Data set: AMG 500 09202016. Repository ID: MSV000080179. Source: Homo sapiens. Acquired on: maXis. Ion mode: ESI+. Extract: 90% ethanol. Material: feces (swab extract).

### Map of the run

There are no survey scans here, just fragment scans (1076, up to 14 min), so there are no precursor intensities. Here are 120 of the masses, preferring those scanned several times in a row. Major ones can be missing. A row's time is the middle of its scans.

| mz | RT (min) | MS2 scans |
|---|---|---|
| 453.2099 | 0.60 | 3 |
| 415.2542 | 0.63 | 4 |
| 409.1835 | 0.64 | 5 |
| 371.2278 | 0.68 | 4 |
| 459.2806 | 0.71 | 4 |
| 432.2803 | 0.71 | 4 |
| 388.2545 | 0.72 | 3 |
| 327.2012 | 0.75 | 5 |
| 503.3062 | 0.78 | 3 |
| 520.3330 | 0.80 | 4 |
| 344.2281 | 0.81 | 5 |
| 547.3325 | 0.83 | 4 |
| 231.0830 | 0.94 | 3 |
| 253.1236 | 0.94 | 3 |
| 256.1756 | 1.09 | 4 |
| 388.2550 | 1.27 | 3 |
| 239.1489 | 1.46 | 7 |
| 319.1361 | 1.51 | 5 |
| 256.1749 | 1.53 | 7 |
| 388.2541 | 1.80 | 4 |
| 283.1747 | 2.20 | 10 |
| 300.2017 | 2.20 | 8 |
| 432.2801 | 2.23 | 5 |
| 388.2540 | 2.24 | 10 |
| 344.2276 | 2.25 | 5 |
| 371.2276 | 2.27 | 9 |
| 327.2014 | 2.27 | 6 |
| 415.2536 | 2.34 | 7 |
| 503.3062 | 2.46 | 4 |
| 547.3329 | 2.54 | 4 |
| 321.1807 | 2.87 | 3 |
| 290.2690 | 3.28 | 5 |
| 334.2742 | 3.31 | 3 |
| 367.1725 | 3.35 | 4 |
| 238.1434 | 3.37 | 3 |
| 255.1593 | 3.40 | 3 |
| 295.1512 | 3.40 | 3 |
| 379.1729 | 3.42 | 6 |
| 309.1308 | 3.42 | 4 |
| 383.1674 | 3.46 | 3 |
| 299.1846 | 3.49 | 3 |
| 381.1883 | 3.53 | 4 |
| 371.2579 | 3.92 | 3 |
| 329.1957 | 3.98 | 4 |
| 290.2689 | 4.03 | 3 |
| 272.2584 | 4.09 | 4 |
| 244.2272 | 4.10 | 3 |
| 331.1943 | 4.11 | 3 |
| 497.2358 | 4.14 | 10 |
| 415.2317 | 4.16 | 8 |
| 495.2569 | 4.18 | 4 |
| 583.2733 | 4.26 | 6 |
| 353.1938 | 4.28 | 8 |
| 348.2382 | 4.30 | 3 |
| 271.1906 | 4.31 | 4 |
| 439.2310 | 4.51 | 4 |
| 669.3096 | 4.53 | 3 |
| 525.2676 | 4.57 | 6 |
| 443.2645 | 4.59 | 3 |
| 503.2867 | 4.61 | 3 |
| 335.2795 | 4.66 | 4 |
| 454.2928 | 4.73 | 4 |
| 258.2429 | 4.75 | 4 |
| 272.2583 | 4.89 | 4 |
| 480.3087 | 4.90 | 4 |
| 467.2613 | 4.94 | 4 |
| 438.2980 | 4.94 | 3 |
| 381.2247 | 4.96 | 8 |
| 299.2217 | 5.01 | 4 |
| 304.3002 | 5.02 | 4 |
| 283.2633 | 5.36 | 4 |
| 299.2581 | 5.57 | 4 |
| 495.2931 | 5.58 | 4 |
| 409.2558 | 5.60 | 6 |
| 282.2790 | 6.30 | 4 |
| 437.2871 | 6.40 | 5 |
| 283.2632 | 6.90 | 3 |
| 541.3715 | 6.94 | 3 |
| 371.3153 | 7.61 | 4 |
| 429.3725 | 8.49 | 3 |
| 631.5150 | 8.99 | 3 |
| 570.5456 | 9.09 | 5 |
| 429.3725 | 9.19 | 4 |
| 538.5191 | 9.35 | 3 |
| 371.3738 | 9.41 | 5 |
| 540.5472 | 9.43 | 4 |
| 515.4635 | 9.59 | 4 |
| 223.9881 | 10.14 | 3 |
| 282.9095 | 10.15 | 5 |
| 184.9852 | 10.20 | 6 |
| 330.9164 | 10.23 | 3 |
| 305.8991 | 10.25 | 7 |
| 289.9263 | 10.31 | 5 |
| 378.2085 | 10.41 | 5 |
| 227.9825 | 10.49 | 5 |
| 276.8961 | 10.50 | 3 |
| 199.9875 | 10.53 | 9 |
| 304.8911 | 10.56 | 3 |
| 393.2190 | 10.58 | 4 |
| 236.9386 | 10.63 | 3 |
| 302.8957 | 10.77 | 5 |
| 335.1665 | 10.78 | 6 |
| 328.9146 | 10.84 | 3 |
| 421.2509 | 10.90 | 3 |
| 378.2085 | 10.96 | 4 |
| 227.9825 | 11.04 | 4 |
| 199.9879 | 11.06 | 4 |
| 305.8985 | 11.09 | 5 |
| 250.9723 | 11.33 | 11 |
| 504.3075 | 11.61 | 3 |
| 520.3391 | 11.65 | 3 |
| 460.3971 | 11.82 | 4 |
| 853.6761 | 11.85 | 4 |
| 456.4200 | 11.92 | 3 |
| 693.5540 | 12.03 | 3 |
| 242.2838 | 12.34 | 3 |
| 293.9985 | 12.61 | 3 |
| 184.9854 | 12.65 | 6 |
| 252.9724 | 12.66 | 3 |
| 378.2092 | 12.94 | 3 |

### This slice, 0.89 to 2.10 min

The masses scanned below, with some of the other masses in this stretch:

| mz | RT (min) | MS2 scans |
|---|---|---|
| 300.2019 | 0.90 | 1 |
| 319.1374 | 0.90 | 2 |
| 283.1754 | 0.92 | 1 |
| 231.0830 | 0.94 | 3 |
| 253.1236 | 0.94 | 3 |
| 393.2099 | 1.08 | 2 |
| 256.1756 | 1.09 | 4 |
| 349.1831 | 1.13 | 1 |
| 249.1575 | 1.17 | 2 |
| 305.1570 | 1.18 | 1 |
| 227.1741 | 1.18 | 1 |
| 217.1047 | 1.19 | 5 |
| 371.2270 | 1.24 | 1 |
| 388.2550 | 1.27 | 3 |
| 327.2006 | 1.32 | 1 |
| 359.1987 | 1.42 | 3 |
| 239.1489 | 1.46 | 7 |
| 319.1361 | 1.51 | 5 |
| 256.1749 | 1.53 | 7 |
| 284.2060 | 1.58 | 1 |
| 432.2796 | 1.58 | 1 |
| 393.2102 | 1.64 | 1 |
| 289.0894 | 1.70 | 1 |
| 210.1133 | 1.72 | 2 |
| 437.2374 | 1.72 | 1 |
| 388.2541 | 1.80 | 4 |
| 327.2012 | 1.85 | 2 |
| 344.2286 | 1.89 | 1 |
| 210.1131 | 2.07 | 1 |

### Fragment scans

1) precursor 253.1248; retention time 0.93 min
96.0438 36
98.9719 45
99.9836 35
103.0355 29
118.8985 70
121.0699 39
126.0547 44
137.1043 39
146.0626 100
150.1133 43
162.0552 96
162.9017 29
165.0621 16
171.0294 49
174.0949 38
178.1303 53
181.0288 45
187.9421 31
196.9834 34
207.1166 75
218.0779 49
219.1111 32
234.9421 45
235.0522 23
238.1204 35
By mass alone: 96.0438 C5H6NO+.

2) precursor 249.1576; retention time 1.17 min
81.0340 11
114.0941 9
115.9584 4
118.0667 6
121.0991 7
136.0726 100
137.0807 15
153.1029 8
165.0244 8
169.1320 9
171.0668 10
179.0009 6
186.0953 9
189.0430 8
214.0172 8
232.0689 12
Tentative composition C12H22N2NaO2+. This ion alone may not settle the call.
Assigned peaks:
  m/z 81.0340 C5H5O+
  m/z 136.0726 C6H11NNaO+
  m/z 169.1320 C9H17N2O+

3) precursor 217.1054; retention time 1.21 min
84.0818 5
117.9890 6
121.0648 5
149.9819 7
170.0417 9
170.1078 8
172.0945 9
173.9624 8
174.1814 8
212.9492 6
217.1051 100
Tentative composition C9H14N4NaO+. This scan alone may not settle the call.

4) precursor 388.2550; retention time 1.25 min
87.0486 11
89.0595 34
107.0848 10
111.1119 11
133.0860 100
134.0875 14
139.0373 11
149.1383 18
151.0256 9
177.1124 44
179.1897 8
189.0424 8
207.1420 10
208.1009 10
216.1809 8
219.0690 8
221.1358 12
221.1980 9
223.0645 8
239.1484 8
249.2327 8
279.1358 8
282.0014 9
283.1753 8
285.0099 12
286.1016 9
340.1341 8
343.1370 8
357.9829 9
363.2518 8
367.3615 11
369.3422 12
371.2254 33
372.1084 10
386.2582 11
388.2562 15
Tentatively Octaethylene glycol, OCCOCCOCCOCCOCCOCCOCCOCCO (C16H34O9, [M+NH4]+). This scan alone may not settle the call.
Assigned peaks:
  m/z 89.0595 C4H9O2+
  m/z 107.0848 C8H11+
  m/z 133.0860 C6H13O3+
  m/z 139.0373 C7H7O3+
  m/z 239.1484 C10H23O6+
  m/z 371.2254 C16H35O9+
  m/z 388.2562 C16H38NO9+ (precursor)
Ranked candidates for C16H34O9 [M+NH4]+:
  Octaethylene glycol, OCCOCCOCCOCCOCCOCCOCCOCCO, p=0.61
  none of these, p=0.39

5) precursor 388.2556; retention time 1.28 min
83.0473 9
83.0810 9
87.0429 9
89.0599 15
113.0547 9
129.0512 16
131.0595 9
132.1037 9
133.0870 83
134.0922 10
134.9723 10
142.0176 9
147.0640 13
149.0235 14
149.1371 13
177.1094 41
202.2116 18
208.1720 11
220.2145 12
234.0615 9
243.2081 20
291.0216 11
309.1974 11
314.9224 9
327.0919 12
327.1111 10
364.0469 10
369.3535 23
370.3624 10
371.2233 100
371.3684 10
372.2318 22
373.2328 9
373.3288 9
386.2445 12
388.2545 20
Tentative composition C16H38NO9+. This scan alone may not settle the call.

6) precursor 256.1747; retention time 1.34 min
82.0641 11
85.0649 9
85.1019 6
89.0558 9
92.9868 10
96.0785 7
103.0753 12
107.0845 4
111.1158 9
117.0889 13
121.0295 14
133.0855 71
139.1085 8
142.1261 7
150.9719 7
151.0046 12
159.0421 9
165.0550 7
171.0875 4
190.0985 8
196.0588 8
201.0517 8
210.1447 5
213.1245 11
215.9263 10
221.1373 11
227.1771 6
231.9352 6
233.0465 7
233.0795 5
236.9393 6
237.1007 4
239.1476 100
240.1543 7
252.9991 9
Mass differences fit NH3 to 239.1476, H2O + NH3 to 221.1373. By mass alone: 85.0649 C5H9O+.

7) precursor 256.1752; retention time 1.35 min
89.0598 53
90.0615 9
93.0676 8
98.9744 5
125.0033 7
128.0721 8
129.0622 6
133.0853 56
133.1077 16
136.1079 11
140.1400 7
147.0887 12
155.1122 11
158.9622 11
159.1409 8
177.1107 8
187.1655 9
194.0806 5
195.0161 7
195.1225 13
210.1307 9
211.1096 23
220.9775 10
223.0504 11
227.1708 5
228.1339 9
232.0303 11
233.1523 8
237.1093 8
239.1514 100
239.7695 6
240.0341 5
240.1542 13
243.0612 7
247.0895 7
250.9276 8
Composition C10H26NO6+; not identified further. This ion alone may not settle the call.

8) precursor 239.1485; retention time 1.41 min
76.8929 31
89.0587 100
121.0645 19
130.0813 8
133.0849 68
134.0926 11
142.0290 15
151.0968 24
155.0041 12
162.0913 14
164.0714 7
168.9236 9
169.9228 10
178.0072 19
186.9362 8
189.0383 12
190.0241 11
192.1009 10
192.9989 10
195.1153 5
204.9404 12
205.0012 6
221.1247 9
Tentatively pentaethylene glycol, OCCOCCOCCOCCOCCO (C10H22O6, [M+H]+).
Assigned peaks:
  m/z 89.0587 C4H9O2+
  m/z 121.0645 C8H9O+
  m/z 133.0849 C6H13O3+
Ranked candidates for C10H22O6 [M+H]+:
  pentaethylene glycol, OCCOCCOCCOCCOCCO, p=0.61
  none of these, p=0.39

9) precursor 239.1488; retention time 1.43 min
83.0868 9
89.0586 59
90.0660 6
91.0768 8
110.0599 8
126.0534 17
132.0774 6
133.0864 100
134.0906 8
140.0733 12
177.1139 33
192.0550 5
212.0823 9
Composition C10H23O6+; not identified further. This scan alone may not settle the call.

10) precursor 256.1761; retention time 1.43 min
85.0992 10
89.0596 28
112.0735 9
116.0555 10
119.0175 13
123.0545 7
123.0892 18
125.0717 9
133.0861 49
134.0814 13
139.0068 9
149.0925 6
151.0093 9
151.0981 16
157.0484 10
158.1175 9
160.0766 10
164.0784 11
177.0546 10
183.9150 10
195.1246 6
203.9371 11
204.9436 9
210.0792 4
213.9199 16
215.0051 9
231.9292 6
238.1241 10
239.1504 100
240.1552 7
Elutes with scan 8, and the two masses fit one molecule, C10H22O6, as [M+H]+ there and [M+NH4]+ here. From this scan alone: By mass alone: 123.0545 C6H7N2O+.

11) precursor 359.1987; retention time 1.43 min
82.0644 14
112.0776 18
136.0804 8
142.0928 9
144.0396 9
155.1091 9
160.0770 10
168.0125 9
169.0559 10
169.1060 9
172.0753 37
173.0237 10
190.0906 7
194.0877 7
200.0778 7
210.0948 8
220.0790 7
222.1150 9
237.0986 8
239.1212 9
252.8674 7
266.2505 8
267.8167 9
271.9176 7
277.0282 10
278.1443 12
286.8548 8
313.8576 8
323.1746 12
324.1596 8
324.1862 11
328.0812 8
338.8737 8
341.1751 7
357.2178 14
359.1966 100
Mass differences fit H2O + NH3 to 324.1596. By mass alone: 82.0644 C5H8N+.

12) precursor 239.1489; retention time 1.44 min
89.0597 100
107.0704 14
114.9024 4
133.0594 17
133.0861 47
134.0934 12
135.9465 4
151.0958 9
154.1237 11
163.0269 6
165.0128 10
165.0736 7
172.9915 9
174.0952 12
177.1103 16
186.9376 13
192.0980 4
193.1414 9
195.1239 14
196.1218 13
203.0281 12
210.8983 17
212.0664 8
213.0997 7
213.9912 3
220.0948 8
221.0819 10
[M+H]+ of C10H22O6; a weak lead is pentaethylene glycol, OCCOCCOCCOCCOCCO or something close to it.
Assigned peaks:
  m/z 89.0597 C4H9O2+
  m/z 107.0704 C4H11O3+
  m/z 133.0861 C6H13O3+
  m/z 151.0958 C6H15O4+
  m/z 177.1103 C8H17O4+
Ranked candidates for C10H22O6 [M+H]+:
  pentaethylene glycol, OCCOCCOCCOCCOCCO, p=0.45
  none of these, p=0.55

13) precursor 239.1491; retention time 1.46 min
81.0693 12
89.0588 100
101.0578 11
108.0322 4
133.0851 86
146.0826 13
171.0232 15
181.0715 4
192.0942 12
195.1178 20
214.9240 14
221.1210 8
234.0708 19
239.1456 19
Likely pentaethylene glycol, OCCOCCOCCOCCOCCO (C10H22O6, [M+H]+).
Assigned peaks:
  m/z 81.0693 C6H9+
  m/z 89.0588 C4H9O2+ (piece *CCOCCO)
  m/z 133.0851 C6H13O3+ (piece *CCOCCOCCO)
  m/z 239.1456 C10H23O6+ (precursor)
Ranked candidates for C10H22O6 [M+H]+:
  pentaethylene glycol, OCCOCCOCCOCCOCCO, p=0.71
  none of these, p=0.29

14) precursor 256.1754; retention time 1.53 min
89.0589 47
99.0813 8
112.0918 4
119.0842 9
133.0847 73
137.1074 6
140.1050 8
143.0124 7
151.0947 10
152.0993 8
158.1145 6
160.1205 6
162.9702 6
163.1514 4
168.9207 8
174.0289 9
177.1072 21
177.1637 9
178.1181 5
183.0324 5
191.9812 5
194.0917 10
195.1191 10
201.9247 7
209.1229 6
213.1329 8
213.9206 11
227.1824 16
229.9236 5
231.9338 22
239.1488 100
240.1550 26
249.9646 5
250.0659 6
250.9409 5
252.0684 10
Appears at about the same time as scan 13, and the two masses fit one molecule, C10H22O6, as [M+H]+ there and [M+NH4]+ here. That would make the ion C10H26NO6+.

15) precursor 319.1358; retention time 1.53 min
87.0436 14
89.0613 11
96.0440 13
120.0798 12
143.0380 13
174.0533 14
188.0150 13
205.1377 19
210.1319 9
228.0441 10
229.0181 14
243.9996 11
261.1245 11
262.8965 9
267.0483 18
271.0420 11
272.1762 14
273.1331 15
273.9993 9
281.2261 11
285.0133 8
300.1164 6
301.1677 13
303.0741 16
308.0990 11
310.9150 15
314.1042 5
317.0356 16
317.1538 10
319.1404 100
By mass alone: 120.0798 C8H10N+, 96.0440 C5H6NO+, 87.0436 C4H7O2+.

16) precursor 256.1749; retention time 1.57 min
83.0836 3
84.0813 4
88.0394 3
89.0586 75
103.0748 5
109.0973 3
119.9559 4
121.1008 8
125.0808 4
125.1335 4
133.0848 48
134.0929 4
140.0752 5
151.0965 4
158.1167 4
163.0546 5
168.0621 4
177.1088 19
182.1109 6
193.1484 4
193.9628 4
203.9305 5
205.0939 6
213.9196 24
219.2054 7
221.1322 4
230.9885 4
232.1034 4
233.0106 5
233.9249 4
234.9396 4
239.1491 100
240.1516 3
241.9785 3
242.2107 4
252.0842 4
Comes out with scan 13, and the two masses fit one molecule, C10H22O6, as [M+H]+ there and [M+NH4]+ here. That would make the ion C10H26NO6+.

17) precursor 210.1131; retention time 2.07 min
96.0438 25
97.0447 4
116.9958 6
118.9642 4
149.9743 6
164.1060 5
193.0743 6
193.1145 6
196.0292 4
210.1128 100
Mass differences fit CH2O2 to 164.1060. By mass alone: 164.1060 C10H14NO+, 96.0438 C5H6NO+. Tentative formulas, best first: C11H16NO3+, score 0.19.

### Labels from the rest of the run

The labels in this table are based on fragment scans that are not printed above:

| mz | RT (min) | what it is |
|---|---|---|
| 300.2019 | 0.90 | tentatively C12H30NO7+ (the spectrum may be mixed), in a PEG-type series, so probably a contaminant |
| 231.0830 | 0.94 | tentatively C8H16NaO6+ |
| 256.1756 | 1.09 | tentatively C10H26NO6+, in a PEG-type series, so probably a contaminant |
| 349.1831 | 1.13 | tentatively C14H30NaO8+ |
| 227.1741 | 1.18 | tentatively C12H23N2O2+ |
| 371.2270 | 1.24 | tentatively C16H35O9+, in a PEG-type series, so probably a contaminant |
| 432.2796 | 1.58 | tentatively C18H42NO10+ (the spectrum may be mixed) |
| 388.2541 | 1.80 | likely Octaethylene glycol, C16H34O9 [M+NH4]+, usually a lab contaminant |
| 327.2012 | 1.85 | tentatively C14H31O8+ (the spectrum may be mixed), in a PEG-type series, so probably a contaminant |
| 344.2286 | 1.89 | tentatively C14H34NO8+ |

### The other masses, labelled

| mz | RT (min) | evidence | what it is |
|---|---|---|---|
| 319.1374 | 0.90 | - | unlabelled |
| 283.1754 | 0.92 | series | likely a PEG-type polymer or detergent, in a series with steps of C2H4O |
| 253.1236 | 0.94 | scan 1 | unlabelled |
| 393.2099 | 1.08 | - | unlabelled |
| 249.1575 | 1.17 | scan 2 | tentatively C12H22N2NaO2+ |
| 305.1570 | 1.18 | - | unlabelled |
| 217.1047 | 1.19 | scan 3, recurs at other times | tentatively C9H14N4NaO+ (perhaps background, or a peak's tail) |
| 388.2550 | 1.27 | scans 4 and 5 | tentatively Octaethylene glycol, C16H34O9 [M+NH4]+, usually a lab contaminant |
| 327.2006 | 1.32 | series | likely a PEG-type polymer or detergent, in a series with steps of C2H4O |
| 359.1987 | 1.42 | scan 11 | unlabelled |
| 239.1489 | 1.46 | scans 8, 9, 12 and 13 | likely pentaethylene glycol, C10H22O6 [M+H]+, usually a lab contaminant |
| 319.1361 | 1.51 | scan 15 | unlabelled |
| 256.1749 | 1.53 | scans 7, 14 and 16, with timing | probably [M+NH4]+ of the molecule that gives 239.1489 (likely pentaethylene glycol), usually a lab contaminant |
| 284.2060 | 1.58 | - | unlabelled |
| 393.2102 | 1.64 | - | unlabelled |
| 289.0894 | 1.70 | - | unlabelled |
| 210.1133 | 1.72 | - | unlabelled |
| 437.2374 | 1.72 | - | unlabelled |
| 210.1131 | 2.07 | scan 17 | unlabelled |

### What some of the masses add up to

- At 1.46 min, 2 masses probably come from one molecule, likely pentaethylene glycol (C10H22O6), usually a lab contaminant: 239.1489 [M+H]+ and 256.1749 [M+NH4]+.